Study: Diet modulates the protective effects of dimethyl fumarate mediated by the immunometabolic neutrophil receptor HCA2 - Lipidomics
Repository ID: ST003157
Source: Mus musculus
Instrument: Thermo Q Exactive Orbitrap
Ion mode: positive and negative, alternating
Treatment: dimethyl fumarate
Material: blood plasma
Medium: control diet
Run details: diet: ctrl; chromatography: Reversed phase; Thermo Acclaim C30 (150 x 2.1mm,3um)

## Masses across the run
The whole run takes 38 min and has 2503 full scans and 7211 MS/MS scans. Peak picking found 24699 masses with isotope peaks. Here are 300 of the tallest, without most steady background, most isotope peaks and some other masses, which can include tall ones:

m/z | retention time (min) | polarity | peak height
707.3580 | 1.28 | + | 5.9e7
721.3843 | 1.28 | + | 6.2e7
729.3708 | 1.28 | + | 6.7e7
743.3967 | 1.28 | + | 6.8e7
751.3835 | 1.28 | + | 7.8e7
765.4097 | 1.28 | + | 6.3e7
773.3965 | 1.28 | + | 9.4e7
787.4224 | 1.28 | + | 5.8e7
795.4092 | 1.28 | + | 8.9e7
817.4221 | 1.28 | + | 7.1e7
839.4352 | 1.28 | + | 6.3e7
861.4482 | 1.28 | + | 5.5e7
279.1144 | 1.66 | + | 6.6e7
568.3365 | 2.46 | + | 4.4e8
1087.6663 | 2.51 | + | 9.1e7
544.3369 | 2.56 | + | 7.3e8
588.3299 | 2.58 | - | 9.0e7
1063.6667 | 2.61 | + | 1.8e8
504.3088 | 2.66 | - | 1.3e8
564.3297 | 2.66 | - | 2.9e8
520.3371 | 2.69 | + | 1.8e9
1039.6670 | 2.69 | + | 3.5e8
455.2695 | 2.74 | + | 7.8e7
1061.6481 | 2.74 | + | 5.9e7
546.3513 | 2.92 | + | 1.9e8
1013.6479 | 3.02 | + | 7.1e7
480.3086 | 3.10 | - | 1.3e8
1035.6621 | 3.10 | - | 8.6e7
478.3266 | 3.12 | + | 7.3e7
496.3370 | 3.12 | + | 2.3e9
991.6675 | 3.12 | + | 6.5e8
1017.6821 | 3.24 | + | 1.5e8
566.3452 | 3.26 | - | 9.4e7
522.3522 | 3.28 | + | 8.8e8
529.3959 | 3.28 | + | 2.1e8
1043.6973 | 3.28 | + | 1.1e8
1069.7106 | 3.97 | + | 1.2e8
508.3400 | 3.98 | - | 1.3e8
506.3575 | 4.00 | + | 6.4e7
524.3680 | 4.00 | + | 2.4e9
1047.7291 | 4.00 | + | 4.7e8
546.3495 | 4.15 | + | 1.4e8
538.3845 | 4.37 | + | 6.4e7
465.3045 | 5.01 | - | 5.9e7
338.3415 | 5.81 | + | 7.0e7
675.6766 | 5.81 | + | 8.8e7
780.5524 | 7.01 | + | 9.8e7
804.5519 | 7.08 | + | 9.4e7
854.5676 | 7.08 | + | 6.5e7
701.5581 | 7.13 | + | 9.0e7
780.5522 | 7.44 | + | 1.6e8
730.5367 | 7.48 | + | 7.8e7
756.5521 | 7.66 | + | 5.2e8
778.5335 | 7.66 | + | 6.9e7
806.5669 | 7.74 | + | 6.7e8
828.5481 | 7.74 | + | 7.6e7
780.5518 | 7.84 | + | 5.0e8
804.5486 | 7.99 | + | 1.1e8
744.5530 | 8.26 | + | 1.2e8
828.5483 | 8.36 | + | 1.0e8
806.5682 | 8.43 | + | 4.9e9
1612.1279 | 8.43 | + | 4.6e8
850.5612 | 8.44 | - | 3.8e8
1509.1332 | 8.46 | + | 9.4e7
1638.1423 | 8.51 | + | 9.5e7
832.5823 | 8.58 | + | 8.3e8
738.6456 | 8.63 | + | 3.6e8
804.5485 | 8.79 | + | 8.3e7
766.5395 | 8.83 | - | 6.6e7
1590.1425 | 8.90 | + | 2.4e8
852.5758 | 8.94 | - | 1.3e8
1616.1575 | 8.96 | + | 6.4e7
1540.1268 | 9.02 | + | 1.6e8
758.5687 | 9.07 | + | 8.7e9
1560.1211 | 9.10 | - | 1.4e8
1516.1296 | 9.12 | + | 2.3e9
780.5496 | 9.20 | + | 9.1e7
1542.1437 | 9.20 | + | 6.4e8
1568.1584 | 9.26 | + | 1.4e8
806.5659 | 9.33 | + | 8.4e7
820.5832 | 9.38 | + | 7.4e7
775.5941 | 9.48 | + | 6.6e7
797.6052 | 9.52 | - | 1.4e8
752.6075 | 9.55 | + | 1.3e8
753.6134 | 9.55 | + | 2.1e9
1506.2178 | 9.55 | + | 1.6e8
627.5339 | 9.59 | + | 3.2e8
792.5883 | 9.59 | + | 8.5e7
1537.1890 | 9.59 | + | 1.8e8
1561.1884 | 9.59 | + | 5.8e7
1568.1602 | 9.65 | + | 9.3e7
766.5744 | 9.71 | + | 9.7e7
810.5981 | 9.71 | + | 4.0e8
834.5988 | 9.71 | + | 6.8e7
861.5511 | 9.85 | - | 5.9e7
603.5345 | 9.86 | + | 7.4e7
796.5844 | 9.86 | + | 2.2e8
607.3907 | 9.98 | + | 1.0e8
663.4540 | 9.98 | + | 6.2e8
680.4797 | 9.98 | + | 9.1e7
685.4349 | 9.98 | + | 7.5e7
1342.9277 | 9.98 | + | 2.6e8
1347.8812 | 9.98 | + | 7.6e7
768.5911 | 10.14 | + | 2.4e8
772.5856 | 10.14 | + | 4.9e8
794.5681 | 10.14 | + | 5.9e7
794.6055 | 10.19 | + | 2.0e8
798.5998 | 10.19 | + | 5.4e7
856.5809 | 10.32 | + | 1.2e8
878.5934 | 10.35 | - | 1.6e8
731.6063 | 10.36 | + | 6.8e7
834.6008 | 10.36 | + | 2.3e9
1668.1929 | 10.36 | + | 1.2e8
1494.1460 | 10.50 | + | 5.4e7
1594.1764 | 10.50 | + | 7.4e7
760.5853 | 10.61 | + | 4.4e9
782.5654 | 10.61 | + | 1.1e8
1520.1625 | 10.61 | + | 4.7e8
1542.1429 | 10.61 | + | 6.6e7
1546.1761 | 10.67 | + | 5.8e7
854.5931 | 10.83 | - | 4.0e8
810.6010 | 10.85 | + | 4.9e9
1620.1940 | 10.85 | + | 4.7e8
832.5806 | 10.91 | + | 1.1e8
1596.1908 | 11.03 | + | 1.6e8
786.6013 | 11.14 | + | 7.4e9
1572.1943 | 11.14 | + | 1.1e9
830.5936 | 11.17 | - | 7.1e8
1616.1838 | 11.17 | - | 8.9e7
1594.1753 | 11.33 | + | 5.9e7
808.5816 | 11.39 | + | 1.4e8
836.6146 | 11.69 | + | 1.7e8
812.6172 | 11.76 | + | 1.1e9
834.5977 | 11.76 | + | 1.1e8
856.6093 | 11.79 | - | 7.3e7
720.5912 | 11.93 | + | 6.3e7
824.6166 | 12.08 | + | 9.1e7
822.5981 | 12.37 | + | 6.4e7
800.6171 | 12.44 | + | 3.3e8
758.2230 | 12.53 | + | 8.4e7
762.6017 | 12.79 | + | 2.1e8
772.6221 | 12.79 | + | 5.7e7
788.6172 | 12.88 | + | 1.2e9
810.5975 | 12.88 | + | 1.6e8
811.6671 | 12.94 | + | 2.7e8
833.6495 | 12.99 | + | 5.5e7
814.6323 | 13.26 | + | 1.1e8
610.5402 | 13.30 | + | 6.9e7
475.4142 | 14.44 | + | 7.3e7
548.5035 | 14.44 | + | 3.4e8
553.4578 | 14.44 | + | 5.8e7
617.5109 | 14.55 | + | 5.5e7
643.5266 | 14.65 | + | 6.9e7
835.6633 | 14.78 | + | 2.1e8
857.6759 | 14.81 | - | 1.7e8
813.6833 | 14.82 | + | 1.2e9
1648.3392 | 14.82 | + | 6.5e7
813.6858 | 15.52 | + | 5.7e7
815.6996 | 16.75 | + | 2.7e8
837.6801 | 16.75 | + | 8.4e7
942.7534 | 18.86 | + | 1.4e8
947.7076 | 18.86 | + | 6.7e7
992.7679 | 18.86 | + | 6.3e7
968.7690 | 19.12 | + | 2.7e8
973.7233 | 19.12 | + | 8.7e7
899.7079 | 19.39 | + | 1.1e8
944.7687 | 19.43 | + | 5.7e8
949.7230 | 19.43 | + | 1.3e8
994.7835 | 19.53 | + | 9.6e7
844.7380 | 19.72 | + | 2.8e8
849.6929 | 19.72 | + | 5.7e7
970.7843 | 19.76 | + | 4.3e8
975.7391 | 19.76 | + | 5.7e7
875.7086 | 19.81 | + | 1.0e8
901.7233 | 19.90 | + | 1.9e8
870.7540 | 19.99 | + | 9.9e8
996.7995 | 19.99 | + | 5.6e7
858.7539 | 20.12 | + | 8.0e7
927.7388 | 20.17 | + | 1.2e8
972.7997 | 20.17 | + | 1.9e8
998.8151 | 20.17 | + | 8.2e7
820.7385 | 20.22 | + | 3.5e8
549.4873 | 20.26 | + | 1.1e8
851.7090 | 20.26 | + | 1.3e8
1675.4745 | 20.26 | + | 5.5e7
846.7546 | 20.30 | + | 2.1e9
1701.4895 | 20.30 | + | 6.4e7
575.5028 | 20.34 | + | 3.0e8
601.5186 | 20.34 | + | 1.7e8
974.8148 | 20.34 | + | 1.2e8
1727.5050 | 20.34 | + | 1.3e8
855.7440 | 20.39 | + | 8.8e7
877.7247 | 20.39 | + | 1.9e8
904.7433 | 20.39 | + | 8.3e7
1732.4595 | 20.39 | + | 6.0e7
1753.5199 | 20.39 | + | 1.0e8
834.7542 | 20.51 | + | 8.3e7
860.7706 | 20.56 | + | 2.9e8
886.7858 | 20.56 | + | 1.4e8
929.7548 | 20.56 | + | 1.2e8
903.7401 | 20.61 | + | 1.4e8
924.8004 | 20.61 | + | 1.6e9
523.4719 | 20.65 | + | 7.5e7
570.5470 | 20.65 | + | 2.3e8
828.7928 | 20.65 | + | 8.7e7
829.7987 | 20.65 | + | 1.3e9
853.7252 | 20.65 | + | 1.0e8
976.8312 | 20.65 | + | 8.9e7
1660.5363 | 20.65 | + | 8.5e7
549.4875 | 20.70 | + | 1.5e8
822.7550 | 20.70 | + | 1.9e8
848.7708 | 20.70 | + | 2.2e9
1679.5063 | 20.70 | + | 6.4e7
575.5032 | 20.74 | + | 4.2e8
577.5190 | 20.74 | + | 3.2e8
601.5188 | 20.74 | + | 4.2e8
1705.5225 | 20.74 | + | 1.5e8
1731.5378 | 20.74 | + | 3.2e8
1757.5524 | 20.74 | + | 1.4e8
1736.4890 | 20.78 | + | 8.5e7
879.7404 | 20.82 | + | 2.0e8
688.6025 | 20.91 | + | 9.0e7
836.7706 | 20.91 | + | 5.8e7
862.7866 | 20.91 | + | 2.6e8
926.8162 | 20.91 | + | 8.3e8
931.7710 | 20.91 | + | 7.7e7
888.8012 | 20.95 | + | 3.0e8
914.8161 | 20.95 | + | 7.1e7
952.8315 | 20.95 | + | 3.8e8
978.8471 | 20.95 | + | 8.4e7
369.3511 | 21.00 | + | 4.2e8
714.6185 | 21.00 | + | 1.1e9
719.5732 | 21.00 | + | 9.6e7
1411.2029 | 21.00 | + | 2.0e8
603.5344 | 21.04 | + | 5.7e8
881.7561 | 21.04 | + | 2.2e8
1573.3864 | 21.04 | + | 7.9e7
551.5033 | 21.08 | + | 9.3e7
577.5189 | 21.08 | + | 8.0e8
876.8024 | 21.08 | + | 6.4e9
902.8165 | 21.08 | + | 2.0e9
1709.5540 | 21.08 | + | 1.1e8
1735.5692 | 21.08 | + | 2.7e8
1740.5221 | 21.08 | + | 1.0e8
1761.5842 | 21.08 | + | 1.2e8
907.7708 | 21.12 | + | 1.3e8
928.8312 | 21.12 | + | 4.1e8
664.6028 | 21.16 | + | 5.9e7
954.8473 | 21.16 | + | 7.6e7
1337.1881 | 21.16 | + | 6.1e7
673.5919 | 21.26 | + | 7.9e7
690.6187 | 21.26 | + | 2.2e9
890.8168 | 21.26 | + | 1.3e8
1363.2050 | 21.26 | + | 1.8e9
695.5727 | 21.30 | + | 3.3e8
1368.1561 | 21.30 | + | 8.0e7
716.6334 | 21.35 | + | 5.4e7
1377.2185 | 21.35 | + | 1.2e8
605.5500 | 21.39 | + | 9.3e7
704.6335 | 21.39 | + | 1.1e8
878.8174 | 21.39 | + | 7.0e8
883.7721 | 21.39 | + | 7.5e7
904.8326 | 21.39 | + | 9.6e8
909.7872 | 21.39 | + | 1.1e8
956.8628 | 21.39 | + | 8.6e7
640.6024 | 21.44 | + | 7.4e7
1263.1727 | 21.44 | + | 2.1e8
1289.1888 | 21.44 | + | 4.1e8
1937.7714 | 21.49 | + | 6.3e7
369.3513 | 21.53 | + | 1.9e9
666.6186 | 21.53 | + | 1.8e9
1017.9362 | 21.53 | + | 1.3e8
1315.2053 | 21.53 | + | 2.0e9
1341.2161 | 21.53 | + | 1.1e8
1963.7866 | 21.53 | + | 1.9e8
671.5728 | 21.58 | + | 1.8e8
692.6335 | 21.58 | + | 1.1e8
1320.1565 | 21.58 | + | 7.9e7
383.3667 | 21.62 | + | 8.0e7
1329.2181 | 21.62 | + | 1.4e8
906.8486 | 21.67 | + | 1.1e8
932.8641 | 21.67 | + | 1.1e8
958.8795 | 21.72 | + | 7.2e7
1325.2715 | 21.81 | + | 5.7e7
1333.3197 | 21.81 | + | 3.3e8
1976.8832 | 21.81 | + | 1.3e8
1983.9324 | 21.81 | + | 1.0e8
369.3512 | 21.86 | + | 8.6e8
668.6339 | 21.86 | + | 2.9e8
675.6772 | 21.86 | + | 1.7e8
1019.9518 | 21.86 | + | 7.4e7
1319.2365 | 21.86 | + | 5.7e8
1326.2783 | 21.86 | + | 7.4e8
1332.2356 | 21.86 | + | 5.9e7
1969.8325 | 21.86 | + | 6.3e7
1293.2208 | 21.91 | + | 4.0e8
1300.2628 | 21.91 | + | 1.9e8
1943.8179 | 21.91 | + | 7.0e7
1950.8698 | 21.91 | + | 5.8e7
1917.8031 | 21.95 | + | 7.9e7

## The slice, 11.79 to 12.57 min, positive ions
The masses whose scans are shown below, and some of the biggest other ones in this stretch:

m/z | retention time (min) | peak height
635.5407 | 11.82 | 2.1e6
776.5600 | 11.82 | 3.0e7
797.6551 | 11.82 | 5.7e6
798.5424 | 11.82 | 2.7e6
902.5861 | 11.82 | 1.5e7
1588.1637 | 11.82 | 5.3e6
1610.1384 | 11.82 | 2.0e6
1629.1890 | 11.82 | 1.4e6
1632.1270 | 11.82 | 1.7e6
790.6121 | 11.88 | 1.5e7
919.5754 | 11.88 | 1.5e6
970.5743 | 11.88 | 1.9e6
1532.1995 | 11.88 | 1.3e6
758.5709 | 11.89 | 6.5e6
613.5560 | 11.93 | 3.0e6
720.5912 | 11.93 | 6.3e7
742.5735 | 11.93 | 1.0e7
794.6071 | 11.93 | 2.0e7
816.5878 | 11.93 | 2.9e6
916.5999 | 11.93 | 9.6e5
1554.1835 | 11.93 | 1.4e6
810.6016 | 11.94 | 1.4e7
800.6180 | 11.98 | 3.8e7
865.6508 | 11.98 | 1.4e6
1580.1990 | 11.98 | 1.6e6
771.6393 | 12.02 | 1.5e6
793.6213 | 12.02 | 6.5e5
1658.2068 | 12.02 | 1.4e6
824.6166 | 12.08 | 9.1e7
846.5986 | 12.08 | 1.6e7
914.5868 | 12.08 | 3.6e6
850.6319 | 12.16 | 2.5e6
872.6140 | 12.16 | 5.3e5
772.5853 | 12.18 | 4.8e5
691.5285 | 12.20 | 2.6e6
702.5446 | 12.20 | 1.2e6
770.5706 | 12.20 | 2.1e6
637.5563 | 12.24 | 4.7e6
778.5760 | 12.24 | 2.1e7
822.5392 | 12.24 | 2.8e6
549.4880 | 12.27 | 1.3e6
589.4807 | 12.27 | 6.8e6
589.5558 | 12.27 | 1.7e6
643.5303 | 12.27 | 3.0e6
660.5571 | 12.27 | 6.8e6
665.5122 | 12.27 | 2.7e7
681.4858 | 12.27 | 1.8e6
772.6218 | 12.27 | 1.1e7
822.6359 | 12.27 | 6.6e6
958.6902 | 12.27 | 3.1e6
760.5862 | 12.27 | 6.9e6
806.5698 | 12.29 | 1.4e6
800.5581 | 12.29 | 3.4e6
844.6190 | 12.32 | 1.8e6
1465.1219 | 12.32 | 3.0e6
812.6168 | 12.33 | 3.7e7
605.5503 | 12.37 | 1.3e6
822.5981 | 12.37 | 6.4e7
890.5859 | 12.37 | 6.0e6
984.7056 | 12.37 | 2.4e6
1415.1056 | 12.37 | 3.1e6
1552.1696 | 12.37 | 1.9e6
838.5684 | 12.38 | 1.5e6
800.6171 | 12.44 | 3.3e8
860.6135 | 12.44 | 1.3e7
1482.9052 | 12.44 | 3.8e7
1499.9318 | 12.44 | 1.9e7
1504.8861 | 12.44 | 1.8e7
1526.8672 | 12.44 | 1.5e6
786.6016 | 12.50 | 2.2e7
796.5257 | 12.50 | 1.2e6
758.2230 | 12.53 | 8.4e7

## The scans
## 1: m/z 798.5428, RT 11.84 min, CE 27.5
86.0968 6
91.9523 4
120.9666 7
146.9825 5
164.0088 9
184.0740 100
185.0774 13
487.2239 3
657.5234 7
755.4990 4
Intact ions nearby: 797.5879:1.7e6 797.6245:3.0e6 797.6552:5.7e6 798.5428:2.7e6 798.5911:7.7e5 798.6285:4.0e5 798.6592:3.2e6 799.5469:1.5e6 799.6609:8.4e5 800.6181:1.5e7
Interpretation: The ion is C42H82KNO8P+. Likely class: Glycerophospholipids. Another ion of the same compound would help confirm this.

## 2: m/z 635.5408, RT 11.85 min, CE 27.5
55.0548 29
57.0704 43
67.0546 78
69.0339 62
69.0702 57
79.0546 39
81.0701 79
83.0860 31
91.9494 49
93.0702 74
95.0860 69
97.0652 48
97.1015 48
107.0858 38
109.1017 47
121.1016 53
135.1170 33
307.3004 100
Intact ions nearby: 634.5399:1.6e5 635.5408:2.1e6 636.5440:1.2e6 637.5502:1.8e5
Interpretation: Assigned ions: 307.3004 C21H39O+, 95.0860 C7H11+, 93.0702 C7H9+, 81.0701 C6H9+, 69.0339 C4H5O+, 67.0546 C5H7+. Tentative composition C43H71O3+.

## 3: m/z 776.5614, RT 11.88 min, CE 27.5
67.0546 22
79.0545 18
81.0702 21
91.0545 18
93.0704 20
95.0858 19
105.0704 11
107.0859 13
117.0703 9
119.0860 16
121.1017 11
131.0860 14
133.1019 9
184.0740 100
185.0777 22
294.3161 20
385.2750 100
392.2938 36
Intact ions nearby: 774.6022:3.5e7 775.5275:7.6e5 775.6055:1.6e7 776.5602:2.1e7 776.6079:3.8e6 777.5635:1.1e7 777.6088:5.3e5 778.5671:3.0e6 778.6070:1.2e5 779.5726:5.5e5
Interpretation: Tentative composition C45H79NO7P+. Likely class: Glycerophospholipids.

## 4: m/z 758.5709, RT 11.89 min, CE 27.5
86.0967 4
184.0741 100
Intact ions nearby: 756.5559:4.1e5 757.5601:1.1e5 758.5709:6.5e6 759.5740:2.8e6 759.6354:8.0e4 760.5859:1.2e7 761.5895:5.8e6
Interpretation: Assigned ions: 184.0741 C5H15NO4P+, 86.0967 C5H12N+. Ion C42H81NO8P+, likely [M+H]+ of C42H80NO8P; structure open. Likely class: Glycerophospholipids.

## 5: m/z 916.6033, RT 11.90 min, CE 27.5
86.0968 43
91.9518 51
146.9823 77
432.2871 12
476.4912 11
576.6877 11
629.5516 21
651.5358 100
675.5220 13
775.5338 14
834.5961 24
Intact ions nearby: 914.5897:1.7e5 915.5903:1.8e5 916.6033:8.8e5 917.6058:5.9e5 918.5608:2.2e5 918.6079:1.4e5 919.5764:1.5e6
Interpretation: Tentative composition C50H88NNaO10P+. Another ion of the same compound would help confirm this.

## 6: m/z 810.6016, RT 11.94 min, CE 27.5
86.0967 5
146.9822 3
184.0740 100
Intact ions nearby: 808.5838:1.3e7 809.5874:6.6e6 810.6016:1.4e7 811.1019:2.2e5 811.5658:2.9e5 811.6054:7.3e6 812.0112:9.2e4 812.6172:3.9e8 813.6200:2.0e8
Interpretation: Lipid PC 38:4 (C46H84NO8P, [M+H]+); chains and positions are not fixed.

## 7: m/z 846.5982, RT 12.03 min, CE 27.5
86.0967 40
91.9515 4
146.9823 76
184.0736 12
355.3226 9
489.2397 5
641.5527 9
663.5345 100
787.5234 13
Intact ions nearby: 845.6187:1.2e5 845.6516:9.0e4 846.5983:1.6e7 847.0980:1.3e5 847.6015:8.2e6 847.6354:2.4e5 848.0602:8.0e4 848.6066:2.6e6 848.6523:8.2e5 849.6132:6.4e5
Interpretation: Fragment formulas: 787.5234 C44H77NaO8P+, 146.9823 C2H5NaO4P+, 86.0967 C5H12N+. The ion is C47H86NNaO8P+. Likely class: Glycerophospholipids.

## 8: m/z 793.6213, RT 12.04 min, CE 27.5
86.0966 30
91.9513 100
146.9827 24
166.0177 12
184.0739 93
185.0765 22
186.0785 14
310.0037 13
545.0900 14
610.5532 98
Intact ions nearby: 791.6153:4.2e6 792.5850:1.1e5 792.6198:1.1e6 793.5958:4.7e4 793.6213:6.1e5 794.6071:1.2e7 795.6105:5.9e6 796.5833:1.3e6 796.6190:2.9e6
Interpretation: The ion is C44H87N2NaO6P+. Another ion of the same compound would help confirm this.

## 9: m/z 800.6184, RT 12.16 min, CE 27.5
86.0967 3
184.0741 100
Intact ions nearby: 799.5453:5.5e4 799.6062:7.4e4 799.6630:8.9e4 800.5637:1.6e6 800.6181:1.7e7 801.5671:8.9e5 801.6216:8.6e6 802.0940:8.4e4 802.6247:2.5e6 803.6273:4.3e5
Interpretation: The ion is C45H87NO8P+. Likely class: Glycerophospholipids.

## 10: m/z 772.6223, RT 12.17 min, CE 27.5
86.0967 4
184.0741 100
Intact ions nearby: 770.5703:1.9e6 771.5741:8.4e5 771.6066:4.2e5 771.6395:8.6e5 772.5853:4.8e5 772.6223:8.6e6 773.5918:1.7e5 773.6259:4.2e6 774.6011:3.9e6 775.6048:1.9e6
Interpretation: Lipid PC O-36:2 (C44H86NO7P, [M+H]+); chains and positions are not fixed.

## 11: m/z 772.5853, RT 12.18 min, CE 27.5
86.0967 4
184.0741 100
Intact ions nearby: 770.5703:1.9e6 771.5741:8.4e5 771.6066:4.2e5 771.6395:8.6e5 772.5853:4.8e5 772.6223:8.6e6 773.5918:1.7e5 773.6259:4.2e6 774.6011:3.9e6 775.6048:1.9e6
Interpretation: Ion C43H83NO8P+, likely [M+H]+ of C43H82NO8P; structure open. Likely class: Glycerophospholipids.

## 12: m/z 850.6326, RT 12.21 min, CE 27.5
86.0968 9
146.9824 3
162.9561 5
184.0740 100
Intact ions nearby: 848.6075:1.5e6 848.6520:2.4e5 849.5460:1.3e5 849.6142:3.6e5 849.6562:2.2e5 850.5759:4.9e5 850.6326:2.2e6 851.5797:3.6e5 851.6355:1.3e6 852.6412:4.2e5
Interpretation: Ion C49H89NO8P+, likely [M+H]+ of C49H88NO8P; structure open. Likely class: Glycerophospholipids.

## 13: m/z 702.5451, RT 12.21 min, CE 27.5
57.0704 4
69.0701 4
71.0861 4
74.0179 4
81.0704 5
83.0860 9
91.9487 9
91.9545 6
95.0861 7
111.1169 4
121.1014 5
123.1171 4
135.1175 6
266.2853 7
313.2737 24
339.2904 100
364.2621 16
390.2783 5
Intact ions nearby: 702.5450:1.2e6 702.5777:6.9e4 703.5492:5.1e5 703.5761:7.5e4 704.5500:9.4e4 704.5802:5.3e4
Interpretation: The ion is C39H77NO7P+. Likely class: Glycerophospholipids.

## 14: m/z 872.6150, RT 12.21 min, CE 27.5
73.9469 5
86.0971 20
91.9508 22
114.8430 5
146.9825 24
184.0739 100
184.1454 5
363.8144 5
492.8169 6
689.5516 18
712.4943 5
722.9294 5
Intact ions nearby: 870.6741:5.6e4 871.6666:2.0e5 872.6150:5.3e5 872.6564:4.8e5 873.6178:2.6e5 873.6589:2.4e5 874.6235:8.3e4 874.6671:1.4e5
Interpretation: Appears at about the same time as scan 12, and together they fit one molecule, C49H88NO8P, as [M+H]+ there and [M+Na]+ here. The ion is then C49H88NNaO8P+.

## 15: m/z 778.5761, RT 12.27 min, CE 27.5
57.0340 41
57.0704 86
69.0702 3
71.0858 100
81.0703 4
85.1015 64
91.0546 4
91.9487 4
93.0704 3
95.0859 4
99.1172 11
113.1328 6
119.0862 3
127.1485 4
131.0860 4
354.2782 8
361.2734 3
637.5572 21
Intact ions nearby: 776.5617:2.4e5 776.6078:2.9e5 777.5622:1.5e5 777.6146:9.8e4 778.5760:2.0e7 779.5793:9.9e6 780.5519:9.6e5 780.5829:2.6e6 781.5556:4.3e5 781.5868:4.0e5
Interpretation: The ion is C45H81NO7P+. Likely class: Glycerophospholipids.

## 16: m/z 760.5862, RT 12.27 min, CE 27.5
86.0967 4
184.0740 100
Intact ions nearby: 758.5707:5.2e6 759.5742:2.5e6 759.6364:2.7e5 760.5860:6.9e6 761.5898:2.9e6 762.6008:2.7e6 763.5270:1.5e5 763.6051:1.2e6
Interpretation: Peaks explained: 184.0740 C5H15NO4P+, 86.0967 C5H12N+. PC 34:1, C42H82NO8P, [M+H]+; phosphatidylcholine by its class-specific fragments. Sum composition; the individual chains are not resolved.

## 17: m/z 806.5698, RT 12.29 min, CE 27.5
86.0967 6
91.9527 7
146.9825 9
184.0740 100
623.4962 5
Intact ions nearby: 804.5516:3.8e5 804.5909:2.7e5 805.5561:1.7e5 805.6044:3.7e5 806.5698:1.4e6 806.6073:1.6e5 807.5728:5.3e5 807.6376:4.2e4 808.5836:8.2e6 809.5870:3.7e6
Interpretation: Ion C46H81NO8P+, likely [M+H]+ of C46H80NO8P; structure open. Likely class: Glycerophospholipids.

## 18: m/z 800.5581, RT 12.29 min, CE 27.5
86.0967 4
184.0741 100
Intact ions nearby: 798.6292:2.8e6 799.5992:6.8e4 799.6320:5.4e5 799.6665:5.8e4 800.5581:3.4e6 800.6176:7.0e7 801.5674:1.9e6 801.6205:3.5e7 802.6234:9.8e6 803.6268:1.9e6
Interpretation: Tentative composition C45H80NNaO7P+. Likely class: Glycerophospholipids. Another ion of the same compound would help confirm this. The spectrum may be mixed.

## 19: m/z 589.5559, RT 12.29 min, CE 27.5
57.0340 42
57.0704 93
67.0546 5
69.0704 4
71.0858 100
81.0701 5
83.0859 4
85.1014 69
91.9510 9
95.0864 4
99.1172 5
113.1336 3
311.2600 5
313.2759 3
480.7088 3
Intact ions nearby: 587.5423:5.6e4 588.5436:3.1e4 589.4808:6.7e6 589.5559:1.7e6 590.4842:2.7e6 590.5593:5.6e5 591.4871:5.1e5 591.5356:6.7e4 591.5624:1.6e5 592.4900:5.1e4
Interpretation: Fragment formulas: 311.2600 C19H35O3+, 85.1014 C6H13+, 81.0701 C6H9+, 71.0858 C5H11+, 57.0704 C4H9+, 57.0340 C3H5O+. The ion is C39H73O3+.

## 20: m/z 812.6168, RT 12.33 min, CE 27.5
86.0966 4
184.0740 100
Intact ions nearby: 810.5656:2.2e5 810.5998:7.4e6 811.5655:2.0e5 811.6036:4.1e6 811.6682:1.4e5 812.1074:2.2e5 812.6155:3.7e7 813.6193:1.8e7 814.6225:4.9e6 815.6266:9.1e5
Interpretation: Ion C46H87NO8P+, likely [M+H]+ of C46H86NO8P; structure open. Likely class: Glycerophospholipids.

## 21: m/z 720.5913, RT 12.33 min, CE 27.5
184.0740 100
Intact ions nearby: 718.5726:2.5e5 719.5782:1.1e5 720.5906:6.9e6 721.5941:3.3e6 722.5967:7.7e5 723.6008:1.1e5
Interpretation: ether phosphatidylcholine; PC O-32:0; C40H82NO7P; [M+H]+. Only the total of carbons and double bonds is known.

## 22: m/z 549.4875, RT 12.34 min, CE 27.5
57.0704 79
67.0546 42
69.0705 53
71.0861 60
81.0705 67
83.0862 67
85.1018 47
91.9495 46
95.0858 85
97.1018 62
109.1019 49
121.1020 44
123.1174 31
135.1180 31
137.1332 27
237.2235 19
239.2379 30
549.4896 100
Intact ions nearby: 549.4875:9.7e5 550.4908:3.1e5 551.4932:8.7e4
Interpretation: Assigned ions: 95.0858 C7H11+, 81.0705 C6H9+, 57.0704 C4H9+. Ion C35H65O4+, likely [M+H-H2O]+ of C35H66O5; structure open. Likely class: Glycerolipids.

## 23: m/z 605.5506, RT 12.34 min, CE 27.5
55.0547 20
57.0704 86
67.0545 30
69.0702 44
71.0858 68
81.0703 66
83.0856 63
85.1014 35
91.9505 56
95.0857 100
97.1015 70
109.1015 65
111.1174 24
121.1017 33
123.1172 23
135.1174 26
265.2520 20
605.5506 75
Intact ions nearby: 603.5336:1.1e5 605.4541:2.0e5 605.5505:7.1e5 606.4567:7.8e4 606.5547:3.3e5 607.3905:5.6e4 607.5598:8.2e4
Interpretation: Ion C39H73O4+, likely [M+H-H2O]+ of C39H74O5; structure open. Likely class: Glycerolipids.

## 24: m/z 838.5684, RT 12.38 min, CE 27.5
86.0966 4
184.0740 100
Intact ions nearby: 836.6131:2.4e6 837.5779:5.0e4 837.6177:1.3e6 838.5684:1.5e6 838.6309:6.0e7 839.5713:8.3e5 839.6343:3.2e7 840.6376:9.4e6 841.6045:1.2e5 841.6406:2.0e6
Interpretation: Tentative composition C45H86KNO8P+. The spectrum may be mixed.

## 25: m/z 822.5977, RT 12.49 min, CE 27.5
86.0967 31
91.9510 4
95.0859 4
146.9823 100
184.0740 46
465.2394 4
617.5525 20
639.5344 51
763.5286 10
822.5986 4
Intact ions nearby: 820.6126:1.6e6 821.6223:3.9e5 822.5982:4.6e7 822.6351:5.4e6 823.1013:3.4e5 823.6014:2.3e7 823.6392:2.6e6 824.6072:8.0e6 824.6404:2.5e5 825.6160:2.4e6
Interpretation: Tentative composition C45H86NNaO8P+.

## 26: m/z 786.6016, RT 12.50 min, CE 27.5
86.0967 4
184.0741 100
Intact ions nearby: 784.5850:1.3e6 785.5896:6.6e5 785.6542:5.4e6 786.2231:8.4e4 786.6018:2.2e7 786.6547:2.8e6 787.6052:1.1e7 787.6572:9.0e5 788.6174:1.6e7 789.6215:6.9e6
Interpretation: Level 3: PC 36:2 | C44H84NO8P | [M+H]+. Only the total of carbons and double bonds is known.

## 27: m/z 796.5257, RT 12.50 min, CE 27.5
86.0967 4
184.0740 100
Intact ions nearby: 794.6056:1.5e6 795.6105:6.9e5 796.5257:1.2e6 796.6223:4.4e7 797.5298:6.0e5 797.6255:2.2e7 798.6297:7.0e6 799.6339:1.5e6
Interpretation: Lipid PC 34:2 (C42H80NO8P, [M+K]+); chains and positions are not fixed. Another ion of the same compound would help confirm this.

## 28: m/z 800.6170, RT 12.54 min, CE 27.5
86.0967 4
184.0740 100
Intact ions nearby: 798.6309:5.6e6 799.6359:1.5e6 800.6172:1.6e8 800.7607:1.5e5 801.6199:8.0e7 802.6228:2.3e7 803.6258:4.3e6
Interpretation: Ion C45H87NO8P+, likely [M+H]+ of C45H86NO8P; structure open. Likely class: Glycerophospholipids.

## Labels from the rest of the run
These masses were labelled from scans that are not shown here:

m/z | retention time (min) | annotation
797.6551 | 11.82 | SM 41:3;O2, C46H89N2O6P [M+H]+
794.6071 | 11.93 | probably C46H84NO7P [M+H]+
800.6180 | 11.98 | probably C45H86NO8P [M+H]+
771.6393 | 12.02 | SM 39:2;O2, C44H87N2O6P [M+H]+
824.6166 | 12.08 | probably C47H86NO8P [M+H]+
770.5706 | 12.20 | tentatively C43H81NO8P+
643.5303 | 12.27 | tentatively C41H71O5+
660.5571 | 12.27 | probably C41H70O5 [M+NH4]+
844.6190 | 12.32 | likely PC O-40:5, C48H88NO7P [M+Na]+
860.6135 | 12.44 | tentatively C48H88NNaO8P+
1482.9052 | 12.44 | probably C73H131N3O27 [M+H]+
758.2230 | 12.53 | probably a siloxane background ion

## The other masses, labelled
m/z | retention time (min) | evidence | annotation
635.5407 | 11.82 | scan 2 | tentatively C43H71O3+
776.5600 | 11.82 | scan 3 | tentatively C45H79NO7P+
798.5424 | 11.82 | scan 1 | probably C42H82KNO8P+
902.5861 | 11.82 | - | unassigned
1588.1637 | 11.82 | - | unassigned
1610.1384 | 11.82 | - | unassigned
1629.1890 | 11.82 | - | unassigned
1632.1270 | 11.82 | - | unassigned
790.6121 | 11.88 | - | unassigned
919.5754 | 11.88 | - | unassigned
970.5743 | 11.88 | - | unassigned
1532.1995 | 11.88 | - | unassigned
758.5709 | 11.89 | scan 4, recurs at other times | probably C42H80NO8P [M+H]+ (perhaps background, or a peak's tail)
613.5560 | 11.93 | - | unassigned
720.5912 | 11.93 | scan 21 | PC O-32:0, C40H82NO7P [M+H]+
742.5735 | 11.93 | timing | probably [M+Na]+ of the molecule that gives 720.5912 (PC O-32:0)
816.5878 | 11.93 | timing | probably [M+Na]+ of the molecule that gives 794.6071 (C46H84NO7P)
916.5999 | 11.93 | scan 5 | tentatively C50H88NNaO10P+
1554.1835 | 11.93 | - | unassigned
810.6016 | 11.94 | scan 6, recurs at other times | PC 38:4, C46H84NO8P [M+H]+ (perhaps background, or a peak's tail)
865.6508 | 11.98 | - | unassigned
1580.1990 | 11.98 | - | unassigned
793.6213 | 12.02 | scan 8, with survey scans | probably an isotope peak of 790.6121, and not the ion that its scan alone suggests
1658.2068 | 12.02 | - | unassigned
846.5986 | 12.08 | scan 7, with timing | probably [M+Na]+ of the molecule that gives 824.6166 (C47H86NO8P)
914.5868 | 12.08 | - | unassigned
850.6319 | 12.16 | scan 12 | probably C49H88NO8P [M+H]+
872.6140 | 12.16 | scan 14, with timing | probably [M+Na]+ of the molecule that gives 850.6319 (C49H88NO8P)
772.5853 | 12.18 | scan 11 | probably C43H82NO8P [M+H]+
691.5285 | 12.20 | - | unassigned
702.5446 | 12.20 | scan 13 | C39H77NO7P+
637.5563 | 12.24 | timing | probably an in-source fragment of the molecule that gives 778.5760 (C45H81NO7P+)
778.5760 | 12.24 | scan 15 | C45H81NO7P+
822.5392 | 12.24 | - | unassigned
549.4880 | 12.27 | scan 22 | probably C35H66O5 [M+H-H2O]+
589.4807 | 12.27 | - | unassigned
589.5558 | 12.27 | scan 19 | C39H73O3+
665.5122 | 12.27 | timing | probably [M+Na]+ of the molecule that gives 660.5571 (C41H70O5)
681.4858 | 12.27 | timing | probably [M+K]+ of the molecule that gives 660.5571 (C41H70O5)
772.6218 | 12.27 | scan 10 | PC O-36:2, C44H86NO7P [M+H]+
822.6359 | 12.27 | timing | probably [M+H]+ of the molecule that gives 844.6190 (likely PC O-40:5)
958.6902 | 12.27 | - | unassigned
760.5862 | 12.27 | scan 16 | PC 34:1, C42H82NO8P [M+H]+
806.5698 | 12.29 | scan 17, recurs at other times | probably C46H80NO8P [M+H]+ (perhaps background, or a peak's tail)
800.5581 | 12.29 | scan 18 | tentatively C45H80NNaO7P+ (the spectrum may be mixed)
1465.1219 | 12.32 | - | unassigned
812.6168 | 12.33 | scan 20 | probably C46H86NO8P [M+H]+
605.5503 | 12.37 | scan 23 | probably C39H74O5 [M+H-H2O]+
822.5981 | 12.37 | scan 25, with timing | probably [M+Na]+ of the molecule that gives 800.6171 (C45H86NO8P)
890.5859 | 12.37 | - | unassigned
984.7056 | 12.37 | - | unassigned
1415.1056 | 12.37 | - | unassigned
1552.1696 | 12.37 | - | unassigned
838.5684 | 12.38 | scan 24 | tentatively C45H86KNO8P+ (the spectrum may be mixed)
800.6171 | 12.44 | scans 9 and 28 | probably C45H86NO8P [M+H]+
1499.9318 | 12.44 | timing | probably [M+NH4]+ of the molecule that gives 1482.9052 (C73H131N3O27)
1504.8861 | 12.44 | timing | probably [M+Na]+ of the molecule that gives 1482.9052 (C73H131N3O27)
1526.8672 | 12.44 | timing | probably [M+2Na-H]+ of the molecule that gives 1482.9052 (C73H131N3O27)
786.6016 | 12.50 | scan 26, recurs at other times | PC 36:2, C44H84NO8P [M+H]+ (perhaps background, or a peak's tail)
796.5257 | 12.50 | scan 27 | likely PC 34:2, C42H80NO8P [M+K]+

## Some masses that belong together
- At 11.93 min, 2 masses probably come from one molecule, PC O-32:0 (C40H82NO7P): 720.5912 [M+H]+ and 742.5735 [M+Na]+.
- At 11.93 min, 2 masses probably come from one molecule, C46H84NO7P: 794.6071 [M+H]+ and 816.5878 [M+Na]+.
- At 12.08 min, 2 masses probably come from one molecule, C47H86NO8P: 824.6166 [M+H]+ and 846.5986 [M+Na]+.
- At 12.16 min, 2 masses probably come from one molecule, C49H88NO8P: 850.6319 [M+H]+ and 872.6140 [M+Na]+.
- At 12.27 min, 3 masses probably come from one molecule, C41H70O5: 660.5571 [M+NH4]+, 665.5122 [M+Na]+ and 681.4858 [M+K]+.
- At 12.32 min, 2 masses probably come from one molecule, likely PC O-40:5 (C48H88NO7P): 844.6190 [M+Na]+ and 822.6359 [M+H]+.
- At 12.44 min, 2 masses probably come from one molecule, C45H86NO8P: 800.6171 [M+H]+ and 822.5981 [M+Na]+.
- At 12.44 min, 4 masses probably come from one molecule, C73H131N3O27: 1482.9052 [M+H]+, 1504.8861 [M+Na]+, 1499.9318 [M+NH4]+ and 1526.8672 [M+2Na-H]+.